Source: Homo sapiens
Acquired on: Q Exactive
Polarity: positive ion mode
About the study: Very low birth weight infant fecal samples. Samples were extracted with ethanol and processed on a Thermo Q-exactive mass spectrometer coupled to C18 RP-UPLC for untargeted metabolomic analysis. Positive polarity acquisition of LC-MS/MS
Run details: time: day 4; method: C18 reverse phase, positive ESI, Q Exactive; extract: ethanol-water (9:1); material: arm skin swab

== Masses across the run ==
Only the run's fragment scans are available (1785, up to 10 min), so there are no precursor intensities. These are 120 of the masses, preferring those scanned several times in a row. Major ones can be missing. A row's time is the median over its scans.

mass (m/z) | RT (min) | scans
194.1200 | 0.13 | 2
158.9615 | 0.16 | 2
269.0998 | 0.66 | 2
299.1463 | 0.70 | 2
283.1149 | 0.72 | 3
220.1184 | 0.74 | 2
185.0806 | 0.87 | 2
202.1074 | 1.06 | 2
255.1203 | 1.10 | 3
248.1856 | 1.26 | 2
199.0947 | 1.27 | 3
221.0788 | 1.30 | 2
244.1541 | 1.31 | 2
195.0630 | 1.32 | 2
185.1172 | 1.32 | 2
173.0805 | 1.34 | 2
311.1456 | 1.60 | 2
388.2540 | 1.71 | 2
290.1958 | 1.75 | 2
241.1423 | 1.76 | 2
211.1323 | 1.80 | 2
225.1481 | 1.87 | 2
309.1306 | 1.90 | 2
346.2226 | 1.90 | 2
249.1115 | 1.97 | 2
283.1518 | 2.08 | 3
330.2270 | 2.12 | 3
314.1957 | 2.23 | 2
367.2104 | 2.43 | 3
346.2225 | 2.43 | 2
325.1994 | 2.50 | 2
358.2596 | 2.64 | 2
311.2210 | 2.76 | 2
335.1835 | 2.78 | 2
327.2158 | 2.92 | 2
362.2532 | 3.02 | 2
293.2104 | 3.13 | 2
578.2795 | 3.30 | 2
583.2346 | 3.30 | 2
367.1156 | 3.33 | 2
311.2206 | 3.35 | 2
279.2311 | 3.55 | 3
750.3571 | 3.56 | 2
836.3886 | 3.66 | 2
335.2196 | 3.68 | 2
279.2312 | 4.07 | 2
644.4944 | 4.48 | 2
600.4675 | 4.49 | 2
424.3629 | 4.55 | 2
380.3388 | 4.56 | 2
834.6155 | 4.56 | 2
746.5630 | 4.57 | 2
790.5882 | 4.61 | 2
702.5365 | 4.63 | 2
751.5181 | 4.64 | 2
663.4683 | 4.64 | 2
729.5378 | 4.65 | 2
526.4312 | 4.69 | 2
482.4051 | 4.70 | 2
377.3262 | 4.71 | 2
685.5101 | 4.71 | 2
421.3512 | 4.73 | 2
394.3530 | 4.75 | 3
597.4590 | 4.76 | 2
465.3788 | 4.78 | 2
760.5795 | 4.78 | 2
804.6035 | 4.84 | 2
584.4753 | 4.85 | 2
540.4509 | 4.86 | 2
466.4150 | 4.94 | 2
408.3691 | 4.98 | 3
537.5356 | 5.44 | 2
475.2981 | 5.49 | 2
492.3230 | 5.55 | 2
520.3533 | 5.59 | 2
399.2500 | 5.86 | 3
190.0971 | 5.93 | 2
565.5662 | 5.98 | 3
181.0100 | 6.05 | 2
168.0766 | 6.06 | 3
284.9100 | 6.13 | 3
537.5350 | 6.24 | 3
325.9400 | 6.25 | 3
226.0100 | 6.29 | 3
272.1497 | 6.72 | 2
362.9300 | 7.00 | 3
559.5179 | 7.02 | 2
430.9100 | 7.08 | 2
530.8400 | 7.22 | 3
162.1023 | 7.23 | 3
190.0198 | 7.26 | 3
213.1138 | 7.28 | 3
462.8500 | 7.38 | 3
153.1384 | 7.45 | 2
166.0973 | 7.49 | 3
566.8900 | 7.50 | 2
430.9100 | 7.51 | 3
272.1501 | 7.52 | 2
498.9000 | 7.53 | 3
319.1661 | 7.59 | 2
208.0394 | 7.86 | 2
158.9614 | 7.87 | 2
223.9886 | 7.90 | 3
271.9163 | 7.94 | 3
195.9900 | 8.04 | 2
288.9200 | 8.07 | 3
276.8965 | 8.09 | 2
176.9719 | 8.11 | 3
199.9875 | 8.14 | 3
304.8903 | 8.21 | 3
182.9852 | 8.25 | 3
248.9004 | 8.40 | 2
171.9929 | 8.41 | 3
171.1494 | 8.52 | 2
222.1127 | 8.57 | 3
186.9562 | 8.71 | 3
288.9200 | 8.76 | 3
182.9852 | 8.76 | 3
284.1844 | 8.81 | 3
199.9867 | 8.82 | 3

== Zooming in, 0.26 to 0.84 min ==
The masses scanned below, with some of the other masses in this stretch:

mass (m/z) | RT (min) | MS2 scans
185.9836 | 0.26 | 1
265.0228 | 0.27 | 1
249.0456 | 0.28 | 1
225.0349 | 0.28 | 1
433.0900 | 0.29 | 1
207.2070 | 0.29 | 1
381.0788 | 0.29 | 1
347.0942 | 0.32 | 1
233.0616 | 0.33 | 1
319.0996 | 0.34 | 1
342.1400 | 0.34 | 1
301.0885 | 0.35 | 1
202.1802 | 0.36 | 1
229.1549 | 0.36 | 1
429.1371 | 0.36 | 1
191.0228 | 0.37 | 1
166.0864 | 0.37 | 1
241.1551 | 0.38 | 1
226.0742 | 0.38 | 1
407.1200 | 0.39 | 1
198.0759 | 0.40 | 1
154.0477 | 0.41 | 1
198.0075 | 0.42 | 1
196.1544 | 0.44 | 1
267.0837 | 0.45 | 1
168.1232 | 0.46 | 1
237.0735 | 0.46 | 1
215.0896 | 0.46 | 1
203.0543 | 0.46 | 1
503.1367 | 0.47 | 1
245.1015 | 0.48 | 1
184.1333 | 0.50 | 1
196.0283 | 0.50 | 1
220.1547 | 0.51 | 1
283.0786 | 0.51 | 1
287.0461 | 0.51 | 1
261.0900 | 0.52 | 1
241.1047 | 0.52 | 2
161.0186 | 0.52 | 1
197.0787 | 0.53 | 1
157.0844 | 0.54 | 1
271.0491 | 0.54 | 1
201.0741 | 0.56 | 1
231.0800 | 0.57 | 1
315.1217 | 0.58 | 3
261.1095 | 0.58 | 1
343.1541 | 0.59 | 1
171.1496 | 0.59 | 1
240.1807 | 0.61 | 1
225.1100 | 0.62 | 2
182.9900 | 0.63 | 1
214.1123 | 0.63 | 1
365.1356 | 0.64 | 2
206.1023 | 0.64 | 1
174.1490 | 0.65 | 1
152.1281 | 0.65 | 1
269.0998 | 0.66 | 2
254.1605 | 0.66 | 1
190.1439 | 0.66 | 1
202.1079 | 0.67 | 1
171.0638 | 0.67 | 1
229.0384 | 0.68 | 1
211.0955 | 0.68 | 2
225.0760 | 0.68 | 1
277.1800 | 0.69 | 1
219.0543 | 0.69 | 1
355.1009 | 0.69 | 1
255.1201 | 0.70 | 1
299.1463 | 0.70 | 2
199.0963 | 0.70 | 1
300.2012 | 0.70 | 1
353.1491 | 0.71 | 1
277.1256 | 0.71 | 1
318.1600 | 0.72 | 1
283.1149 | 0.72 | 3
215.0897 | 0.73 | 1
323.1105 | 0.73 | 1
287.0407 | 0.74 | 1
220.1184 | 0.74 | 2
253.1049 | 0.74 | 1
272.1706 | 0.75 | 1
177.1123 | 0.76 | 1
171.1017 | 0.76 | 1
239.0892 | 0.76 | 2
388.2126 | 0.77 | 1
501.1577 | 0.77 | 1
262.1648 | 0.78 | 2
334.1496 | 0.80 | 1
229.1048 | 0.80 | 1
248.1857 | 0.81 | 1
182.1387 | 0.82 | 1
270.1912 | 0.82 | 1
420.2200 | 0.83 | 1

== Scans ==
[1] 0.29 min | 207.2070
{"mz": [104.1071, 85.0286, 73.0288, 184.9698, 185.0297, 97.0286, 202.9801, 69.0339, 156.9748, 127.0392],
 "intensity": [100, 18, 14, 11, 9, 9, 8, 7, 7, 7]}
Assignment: Possibly a dimer of the ion at 104.1071. Small ions: 104.1071 C5H14NO+. Often a marker: 104.1071 (choline); isomers are possible. No confident formula. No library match.

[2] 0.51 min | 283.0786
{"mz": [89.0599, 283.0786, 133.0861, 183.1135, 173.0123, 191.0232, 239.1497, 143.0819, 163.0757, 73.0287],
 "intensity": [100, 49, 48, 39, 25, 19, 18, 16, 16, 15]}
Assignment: Best ion formula, uncertain: C11H16NaO7+. Another ion of the same compound would help confirm this.
Peak assignments: m/z 73.0287 C3H5O2+ | m/z 89.0599 C4H9O2+ | m/z 133.0861 C6H13O3+ | m/z 163.0757 C10H11O2+ | m/z 283.0786 C11H16NaO7+ precursor

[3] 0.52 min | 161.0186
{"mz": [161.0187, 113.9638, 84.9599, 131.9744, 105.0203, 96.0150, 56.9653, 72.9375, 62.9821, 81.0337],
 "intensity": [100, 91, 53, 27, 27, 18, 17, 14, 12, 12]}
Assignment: No confident formula. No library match.

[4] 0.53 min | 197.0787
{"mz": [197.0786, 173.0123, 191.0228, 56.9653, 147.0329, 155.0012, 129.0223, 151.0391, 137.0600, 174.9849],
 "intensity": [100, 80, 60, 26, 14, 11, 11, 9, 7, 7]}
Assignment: Best ion formula, uncertain: C8H14NaO4+. A better scan would help confirm this. Some main peaks are unassigned, so the spectrum may be mixed.

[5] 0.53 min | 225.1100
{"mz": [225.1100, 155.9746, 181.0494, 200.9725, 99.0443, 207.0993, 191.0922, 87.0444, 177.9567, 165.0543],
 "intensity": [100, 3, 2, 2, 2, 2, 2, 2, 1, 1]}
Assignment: Likely formula C10H18O4 ([M+Na]+, ion C10H18NaO4+).

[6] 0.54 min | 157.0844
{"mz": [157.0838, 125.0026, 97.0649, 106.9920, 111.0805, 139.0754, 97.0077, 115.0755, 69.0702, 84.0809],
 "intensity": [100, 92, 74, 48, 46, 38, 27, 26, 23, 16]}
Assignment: Small ions: 84.0809 C5H10N+, 69.0702 C5H9+. Often a marker: 84.0809 (lysine or pipecolate immonium); isomers are possible. No confident formula. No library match.

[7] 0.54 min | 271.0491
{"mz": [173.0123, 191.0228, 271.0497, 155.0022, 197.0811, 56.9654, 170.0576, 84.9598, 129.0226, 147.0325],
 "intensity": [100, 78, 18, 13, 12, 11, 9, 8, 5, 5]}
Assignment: Likely metal adduct ion.

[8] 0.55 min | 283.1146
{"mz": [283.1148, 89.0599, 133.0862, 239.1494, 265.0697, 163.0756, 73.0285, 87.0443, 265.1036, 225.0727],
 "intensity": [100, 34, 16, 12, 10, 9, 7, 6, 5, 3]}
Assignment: Best ion formula, uncertain: C12H20NaO6+.
Peak assignments: m/z 73.0285 C3H5O2+ | m/z 87.0443 C4H7O2+ | m/z 89.0599 C4H9O2+ | m/z 133.0862 C6H13O3+ | m/z 163.0756 C10H11O2+ | m/z 225.0727 C9H14NaO5+ loss of C3H6O | m/z 265.1036 C12H18NaO5+ loss of H2O | m/z 283.1148 C12H20NaO6+ precursor

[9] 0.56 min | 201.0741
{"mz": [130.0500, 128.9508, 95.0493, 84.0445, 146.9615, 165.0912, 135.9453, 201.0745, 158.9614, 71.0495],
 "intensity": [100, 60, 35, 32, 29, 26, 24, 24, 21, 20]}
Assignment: Best ion formula, uncertain: C7H14NaO5+. This spectrum alone may not be enough to confirm it. Some main peaks are unassigned, so the spectrum may be mixed.

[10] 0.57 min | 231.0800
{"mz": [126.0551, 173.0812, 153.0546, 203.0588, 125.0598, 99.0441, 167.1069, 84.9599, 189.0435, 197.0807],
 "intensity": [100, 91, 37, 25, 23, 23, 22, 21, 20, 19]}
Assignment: No confident formula. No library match.

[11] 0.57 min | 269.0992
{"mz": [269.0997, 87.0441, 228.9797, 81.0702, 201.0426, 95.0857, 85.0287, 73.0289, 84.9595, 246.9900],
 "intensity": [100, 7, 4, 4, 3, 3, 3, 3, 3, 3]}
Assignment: Best ion formula, uncertain: C11H18NaO6+.
Peak assignments: m/z 73.0289 C3H5O2+ | m/z 81.0702 C6H9+ | m/z 85.0287 C4H5O2+ | m/z 87.0441 C4H7O2+ | m/z 95.0857 C7H11+ | m/z 269.0997 C11H18NaO6+ precursor

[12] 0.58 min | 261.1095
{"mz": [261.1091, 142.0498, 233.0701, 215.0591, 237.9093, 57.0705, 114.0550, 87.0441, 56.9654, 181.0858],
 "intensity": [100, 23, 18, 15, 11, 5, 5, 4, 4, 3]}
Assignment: The ion is C13H18NaO4+. Another ion of the same compound would help confirm this.

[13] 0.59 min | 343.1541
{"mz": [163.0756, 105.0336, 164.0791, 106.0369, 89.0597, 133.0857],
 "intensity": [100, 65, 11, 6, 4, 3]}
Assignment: [M+H]+ of C20H22O5; best candidate, uncertain: Di(propylene glycol) dibenzoate, CC(COCC(C)OC(=O)c1ccccc1)OC(=O)c1ccccc1.
Peak assignments: m/z 105.0336 C7H5O+ | m/z 163.0756 C10H11O2+
Possible structures for C20H22O5 [M+H]+ (probability): 0.61 Di(propylene glycol) dibenzoate, CC(COCC(C)OC(=O)c1ccccc1)OC(=O)c1ccccc1 | 0.11 2-(2-benzoyloxypropoxy)propyl benzoate, CC(COC(=O)c1ccccc1)OCC(C)OC(=O)c1ccccc1 | 0.10 3-(3-benzoyloxypropoxy)propyl benzoate, O=C(OCCCOCCCOC(=O)c1ccccc1)c1ccccc1 | 0.09 2-(1-benzoyloxypropan-2-yloxy)propyl benzoate, CC(COC(=O)c1ccccc1)OC(C)COC(=O)c1ccccc1 | 0.09 none of these

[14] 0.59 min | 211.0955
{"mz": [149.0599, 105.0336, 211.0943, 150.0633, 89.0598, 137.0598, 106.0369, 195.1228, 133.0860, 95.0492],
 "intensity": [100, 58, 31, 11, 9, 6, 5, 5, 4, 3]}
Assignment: [M+H]+ of C11H14O4; a weak lead is 2-(2-Hydroxyethoxy)ethyl benzoate, O=C(OCCOCCO)c1ccccc1 or something close to it.
Peak assignments: m/z 89.0598 C4H9O2+ | m/z 105.0336 C7H5O+ | m/z 137.0598 C8H9O2+ loss of C3H6O2 | m/z 149.0599 C9H9O2+ loss of C2H6O2 | m/z 211.0943 C11H15O4+ precursor
Possible structures for C11H14O4 [M+H]+ (probability): 0.44 2-(2-Hydroxyethoxy)ethyl benzoate, O=C(OCCOCCO)c1ccccc1 | 0.56 none of these

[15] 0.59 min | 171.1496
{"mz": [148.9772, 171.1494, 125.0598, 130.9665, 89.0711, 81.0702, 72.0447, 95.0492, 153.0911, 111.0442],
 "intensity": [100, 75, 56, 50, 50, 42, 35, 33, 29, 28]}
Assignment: Best ion formula, uncertain: C9H19N2O+. A better scan would help confirm this. Some main peaks are unassigned, so the spectrum may be mixed.

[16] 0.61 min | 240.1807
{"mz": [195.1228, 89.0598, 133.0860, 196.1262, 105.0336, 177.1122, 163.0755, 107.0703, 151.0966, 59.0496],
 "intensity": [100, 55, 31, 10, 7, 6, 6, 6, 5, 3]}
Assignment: [M+NH4]+ of C10H22O5, probably 3,6,9,12-Tetraoxatetradecan-1-ol, CCOCCOCCOCCOCCO.
Peak assignments: m/z 89.0598 C4H9O2+ | m/z 107.0703 C4H11O3+ (piece *OCCOCCO) | m/z 151.0966 C6H15O4+ (piece *OCCOCCOCCO) | m/z 177.1122 C8H17O4+ | m/z 195.1228 C8H19O5+ loss of C2H7N
Possible structures for C10H22O5 [M+NH4]+ (probability): 0.73 3,6,9,12-Tetraoxatetradecan-1-ol, CCOCCOCCOCCOCCO | 0.27 none of these

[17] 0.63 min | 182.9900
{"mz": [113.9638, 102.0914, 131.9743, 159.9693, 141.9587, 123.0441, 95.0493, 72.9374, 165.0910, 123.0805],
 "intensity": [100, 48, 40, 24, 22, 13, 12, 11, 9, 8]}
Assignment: Likely inorganic or metal-containing ion. A better scan would help confirm this.

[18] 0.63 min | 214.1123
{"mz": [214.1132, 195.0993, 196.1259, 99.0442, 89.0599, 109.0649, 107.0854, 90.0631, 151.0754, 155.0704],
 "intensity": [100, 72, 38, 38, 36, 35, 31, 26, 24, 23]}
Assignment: Small ions: 107.0854 C8H11+. No confident formula. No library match.

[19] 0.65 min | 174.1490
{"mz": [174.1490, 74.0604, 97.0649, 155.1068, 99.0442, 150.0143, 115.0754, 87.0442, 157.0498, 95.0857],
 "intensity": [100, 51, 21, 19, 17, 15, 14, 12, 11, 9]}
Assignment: [M+H]+ of C9H19NO2; best candidate, uncertain: CC1(C)CC(O)CC(C)(C)N1O.
Peak assignments: m/z 74.0604 C3H8NO+ | m/z 87.0442 C4H7O2+ loss of C5H13N | m/z 95.0857 C7H11+ | m/z 97.0649 C6H9O+ | m/z 115.0754 C6H11O2+ loss of C3H9N | m/z 174.1490 C9H20NO2+ precursor
Possible structures for C9H19NO2 [M+H]+ (probability): 0.55 CC1(C)CC(O)CC(C)(C)N1O | 0.03 3,3,7,7-tetramethyloxazepan-5-ol, CC1(C)CC(O)CC(C)(C)ON1 | 0.42 none of these

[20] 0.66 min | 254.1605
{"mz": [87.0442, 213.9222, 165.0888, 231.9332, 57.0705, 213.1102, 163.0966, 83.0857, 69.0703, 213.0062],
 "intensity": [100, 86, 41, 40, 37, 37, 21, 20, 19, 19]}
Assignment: Likely formula C10H20O6 ([M+NH4]+, ion C10H24NO6+). A better scan would help confirm this.
Peak assignments: m/z 57.0705 C4H9+ | m/z 69.0703 C5H9+ | m/z 83.0857 C6H11+ | m/z 87.0442 C4H7O2+ | m/z 163.0966 C7H15O4+ loss of C3H9NO2

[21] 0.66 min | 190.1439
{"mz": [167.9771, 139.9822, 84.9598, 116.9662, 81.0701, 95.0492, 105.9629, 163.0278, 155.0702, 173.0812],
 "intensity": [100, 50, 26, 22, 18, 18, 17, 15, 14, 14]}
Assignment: Best ion formula, uncertain: C9H20NO3+. Some main peaks are unassigned, so the spectrum may be mixed.

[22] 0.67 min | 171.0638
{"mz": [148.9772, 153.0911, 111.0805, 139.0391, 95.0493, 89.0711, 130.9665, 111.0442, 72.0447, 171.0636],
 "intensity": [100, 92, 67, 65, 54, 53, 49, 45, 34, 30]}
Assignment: Likely formula C8H10O4 ([M+H]+, ion C8H11O4+).

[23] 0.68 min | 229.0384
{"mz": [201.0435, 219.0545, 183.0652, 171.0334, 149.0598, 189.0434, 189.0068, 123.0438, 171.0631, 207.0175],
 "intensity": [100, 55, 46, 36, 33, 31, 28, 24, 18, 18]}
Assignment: Mass differences fit CO to 201.0435. No confident formula. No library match.

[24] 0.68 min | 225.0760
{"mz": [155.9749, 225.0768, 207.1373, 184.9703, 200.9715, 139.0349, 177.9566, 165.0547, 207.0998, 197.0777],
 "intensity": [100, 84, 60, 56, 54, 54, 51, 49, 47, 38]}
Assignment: Best ion formula, uncertain: C11H13O5+. Another ion of the same compound would help confirm this.

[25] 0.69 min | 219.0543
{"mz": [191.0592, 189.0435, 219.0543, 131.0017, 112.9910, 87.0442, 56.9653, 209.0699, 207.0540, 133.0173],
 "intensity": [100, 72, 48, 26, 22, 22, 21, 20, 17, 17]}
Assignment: Likely calcium adduct ion: CaC7H15O5+.

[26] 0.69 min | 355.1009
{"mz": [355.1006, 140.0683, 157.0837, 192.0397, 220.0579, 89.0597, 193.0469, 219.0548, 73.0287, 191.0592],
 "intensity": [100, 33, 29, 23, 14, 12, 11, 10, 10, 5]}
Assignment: Best ion formula, uncertain: C14H20NaO9+.
Peak assignments: m/z 73.0287 C3H5O2+ | m/z 89.0597 C4H9O2+ | m/z 157.0837 C6H14NaO3+ | m/z 192.0397 C8H9NaO4+• | m/z 193.0469 C8H10NaO4+ | m/z 355.1006 C14H20NaO9+ precursor

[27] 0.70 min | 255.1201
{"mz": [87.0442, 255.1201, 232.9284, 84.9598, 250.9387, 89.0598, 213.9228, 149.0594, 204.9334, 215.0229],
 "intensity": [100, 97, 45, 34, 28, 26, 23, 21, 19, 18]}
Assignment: Best ion formula, uncertain: C11H20NaO5+. A better scan would help confirm this.

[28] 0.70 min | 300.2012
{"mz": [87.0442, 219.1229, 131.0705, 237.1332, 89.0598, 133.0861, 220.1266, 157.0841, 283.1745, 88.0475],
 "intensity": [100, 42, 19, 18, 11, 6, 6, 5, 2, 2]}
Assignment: [M+NH4]+ of C12H26O7; best candidate, uncertain: Hexaethylene glycol, OCCOCCOCCOCCOCCOCCO.
Peak assignments: m/z 87.0442 C4H7O2+ | m/z 89.0598 C4H9O2+ | m/z 131.0705 C6H11O3+ | m/z 133.0861 C6H13O3+ | m/z 219.1229 C10H19O5+ | m/z 237.1332 C10H21O6+
Possible structures for C12H26O7 [M+NH4]+ (probability): 0.60 Hexaethylene glycol, OCCOCCOCCOCCOCCOCCO | 0.40 none of these

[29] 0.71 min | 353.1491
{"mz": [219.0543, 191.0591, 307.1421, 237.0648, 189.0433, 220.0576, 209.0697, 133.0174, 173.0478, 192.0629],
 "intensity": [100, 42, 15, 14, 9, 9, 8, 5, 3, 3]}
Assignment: Candidate ion formulas, none certain: C12H25N4O6S+, score 0.17. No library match.

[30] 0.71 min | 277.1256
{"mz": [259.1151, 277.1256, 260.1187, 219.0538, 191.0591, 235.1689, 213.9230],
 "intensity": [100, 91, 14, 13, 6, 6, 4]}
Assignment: Likely formula C10H22O7 ([M+Na]+, ion C10H22NaO7+). A better scan would help confirm this.
Peak assignments: m/z 259.1151 C10H20NaO6+ loss of H2O | m/z 277.1256 C10H22NaO7+ precursor

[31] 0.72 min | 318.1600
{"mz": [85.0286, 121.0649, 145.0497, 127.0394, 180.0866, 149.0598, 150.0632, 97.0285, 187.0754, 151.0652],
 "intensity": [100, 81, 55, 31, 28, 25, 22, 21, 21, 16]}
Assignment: Small ions: 127.0394 C6H7O3+, 85.0286 C4H5O2+. No confident formula. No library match.

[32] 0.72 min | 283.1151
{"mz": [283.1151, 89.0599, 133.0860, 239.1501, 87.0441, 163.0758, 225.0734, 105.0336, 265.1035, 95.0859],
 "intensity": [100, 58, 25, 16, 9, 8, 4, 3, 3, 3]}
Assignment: Best ion formula, uncertain: C12H20NaO6+.
Peak assignments: m/z 87.0441 C4H7O2+ | m/z 89.0599 C4H9O2+ | m/z 95.0859 C7H11+ | m/z 105.0336 C7H5O+ | m/z 133.0860 C6H13O3+ | m/z 163.0758 C10H11O2+ | m/z 225.0734 C9H14NaO5+ loss of C3H6O | m/z 265.1035 C12H18NaO5+ loss of H2O | m/z 283.1151 C12H20NaO6+ precursor

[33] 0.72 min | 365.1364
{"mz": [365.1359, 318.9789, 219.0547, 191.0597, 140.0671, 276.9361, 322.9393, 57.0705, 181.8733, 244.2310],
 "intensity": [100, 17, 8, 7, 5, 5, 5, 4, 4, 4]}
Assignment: Best ion formula, uncertain: C20H22NaO5+. A better scan would help confirm this.

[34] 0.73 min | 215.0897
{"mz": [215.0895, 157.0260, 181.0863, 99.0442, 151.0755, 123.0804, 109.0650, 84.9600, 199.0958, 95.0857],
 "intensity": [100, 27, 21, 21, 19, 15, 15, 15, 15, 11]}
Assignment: Small ions: 95.0857 C7H11+. No confident formula. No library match.

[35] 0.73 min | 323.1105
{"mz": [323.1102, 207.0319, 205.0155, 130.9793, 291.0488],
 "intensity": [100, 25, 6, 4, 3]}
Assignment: Best ion formula, uncertain: C14H20NaO7+. Another ion of the same compound would help confirm this.

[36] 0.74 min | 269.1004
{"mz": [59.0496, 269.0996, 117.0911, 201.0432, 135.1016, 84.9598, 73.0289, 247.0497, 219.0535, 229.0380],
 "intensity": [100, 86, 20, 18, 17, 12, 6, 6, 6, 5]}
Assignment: Best ion formula, uncertain: C11H18NaO6+. A better scan would help confirm this.
Peak assignments: m/z 59.0496 C3H7O+ | m/z 73.0289 C3H5O2+ | m/z 117.0911 C6H13O2+ | m/z 135.1016 C6H15O3+ | m/z 269.0996 C11H18NaO6+ precursor

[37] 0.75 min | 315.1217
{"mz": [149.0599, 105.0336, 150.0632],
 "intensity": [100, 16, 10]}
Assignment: [M+H]+ of C18H18O5, probably Diethylene glycol dibenzoate, O=C(OCCOCCOC(=O)c1ccccc1)c1ccccc1.
Peak assignments: m/z 105.0336 C7H5O+ benzoyl | m/z 149.0599 C9H9O2+ (piece *CCOC(=O)c1ccccc1)
Possible structures for C18H18O5 [M+H]+ (probability): 0.84 Diethylene glycol dibenzoate, O=C(OCCOCCOC(=O)c1ccccc1)c1ccccc1 | 0.16 none of these

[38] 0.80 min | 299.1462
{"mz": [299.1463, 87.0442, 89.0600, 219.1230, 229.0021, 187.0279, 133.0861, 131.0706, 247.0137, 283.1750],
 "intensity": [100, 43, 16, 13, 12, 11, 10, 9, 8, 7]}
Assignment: Best ion formula, uncertain: C13H24NaO6+. A better scan would help confirm this.
Peak assignments: m/z 87.0442 C4H7O2+ | m/z 89.0600 C4H9O2+ | m/z 131.0706 C6H11O3+ | m/z 133.0861 C6H13O3+ | m/z 219.1230 C10H19O5+ loss of C3H5NaO | m/z 299.1463 C13H24NaO6+ precursor

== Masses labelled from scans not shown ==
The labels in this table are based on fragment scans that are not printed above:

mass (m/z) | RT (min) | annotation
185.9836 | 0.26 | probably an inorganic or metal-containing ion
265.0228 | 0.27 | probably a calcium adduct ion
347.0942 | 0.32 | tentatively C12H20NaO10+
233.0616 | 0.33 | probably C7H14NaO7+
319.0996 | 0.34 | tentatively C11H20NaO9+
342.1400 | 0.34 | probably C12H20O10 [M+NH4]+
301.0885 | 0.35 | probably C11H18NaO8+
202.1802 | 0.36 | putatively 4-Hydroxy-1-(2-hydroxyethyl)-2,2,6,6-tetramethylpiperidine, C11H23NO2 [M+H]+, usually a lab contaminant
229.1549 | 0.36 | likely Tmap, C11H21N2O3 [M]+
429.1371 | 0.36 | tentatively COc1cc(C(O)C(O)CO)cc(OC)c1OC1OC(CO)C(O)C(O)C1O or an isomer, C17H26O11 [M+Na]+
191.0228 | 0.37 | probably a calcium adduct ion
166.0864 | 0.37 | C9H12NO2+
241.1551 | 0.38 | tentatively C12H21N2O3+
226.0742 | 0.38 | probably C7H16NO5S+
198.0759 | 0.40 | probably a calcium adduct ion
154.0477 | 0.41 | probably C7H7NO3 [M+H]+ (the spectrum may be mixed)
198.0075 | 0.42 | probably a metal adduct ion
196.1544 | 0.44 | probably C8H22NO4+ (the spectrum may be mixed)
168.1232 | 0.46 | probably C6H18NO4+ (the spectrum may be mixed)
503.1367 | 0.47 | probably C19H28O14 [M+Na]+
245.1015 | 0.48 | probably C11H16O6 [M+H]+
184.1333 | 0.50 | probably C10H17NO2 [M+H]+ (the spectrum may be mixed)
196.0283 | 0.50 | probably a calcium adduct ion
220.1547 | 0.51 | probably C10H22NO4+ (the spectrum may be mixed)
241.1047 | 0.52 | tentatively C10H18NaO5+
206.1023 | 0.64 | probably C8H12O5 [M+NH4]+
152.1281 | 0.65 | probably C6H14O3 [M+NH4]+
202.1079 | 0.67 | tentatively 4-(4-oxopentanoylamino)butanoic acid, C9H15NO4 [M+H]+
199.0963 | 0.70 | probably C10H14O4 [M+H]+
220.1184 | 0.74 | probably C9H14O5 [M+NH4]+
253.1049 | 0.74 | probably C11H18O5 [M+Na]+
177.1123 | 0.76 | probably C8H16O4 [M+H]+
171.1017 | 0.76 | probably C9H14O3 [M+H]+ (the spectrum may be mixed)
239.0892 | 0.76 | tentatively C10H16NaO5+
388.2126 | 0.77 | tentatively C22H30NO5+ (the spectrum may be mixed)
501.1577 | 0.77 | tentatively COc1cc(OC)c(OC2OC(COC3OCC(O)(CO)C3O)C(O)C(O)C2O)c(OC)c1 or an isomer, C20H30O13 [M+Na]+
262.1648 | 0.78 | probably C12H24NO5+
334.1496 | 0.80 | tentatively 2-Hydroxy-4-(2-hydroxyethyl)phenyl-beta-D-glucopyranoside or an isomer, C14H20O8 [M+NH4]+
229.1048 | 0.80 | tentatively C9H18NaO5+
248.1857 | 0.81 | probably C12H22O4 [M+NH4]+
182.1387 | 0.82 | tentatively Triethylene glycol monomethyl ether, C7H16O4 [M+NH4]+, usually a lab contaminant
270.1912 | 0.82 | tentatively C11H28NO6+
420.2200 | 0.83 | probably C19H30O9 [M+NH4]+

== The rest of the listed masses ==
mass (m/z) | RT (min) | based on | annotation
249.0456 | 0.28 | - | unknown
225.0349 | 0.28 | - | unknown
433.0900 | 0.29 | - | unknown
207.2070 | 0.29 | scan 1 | unknown
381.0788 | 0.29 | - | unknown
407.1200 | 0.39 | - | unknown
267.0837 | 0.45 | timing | probably [M+Na]+ of the molecule that gives 245.1015 (C11H16O6)
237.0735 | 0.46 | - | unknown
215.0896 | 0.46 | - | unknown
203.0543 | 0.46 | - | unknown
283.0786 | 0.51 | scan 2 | tentatively C11H16NaO7+
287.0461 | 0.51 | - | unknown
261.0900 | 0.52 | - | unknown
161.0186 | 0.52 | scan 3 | unknown
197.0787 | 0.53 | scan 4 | tentatively C8H14NaO4+ (the spectrum may be mixed)
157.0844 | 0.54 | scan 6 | unknown
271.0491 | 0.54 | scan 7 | probably a metal adduct ion
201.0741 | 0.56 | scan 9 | tentatively C7H14NaO5+ (the spectrum may be mixed)
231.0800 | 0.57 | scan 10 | unknown
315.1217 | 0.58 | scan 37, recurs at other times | likely Diethylene glycol dibenzoate, C18H18O5 [M+H]+, usually a lab contaminant (perhaps background, or a peak's tail)
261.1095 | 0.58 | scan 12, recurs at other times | probably C13H18NaO4+ (perhaps background, or a peak's tail)
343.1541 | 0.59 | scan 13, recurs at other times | tentatively Di(propylene glycol) dibenzoate, C20H22O5 [M+H]+, usually a lab contaminant (perhaps background, or a peak's tail)
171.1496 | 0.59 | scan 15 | tentatively C9H19N2O+ (the spectrum may be mixed)
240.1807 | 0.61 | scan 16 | likely 3,6,9,12-Tetraoxatetradecan-1-ol, C10H22O5 [M+NH4]+, usually a lab contaminant
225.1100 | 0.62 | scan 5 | probably C10H18O4 [M+Na]+
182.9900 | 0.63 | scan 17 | probably an inorganic or metal-containing ion
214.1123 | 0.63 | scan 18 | unknown
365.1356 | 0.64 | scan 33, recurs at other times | tentatively C20H22NaO5+ (perhaps background, or a peak's tail)
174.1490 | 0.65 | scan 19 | tentatively CC1(C)CC(O)CC(C)(C)N1O, C9H19NO2 [M+H]+
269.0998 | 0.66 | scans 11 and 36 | tentatively C11H18NaO6+
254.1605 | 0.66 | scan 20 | probably C10H20O6 [M+NH4]+
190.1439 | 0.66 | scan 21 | tentatively C9H20NO3+ (the spectrum may be mixed)
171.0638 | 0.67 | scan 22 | probably C8H10O4 [M+H]+
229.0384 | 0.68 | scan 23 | unknown
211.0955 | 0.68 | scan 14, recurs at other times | tentatively 2-(2-Hydroxyethoxy)ethyl benzoate or an isomer, C11H14O4 [M+H]+, usually a lab contaminant (perhaps background, or a peak's tail)
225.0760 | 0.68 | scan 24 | tentatively C11H13O5+
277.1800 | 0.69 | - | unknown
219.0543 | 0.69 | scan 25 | probably a calcium adduct ion
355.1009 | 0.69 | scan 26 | tentatively C14H20NaO9+
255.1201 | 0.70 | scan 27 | tentatively C11H20NaO5+
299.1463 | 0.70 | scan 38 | tentatively C13H24NaO6+
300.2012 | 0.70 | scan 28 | tentatively Hexaethylene glycol, C12H26O7 [M+NH4]+, usually a lab contaminant
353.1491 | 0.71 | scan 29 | unknown
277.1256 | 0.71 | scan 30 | probably C10H22O7 [M+Na]+
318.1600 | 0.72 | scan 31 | unknown
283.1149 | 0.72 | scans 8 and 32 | tentatively C12H20NaO6+
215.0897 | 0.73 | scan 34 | unknown
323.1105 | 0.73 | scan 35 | tentatively C14H20NaO7+
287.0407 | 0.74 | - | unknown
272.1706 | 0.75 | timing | probably [M+NH4]+ of the molecule that gives 277.1256 (C10H22O7)

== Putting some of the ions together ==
- At 0.48 min, 2 masses probably come from one molecule, C11H16O6: 245.1015 [M+H]+ and 267.0837 [M+Na]+.
- At 0.71 min, 2 masses probably come from one molecule, C10H22O7: 277.1256 [M+Na]+ and 272.1706 [M+NH4]+.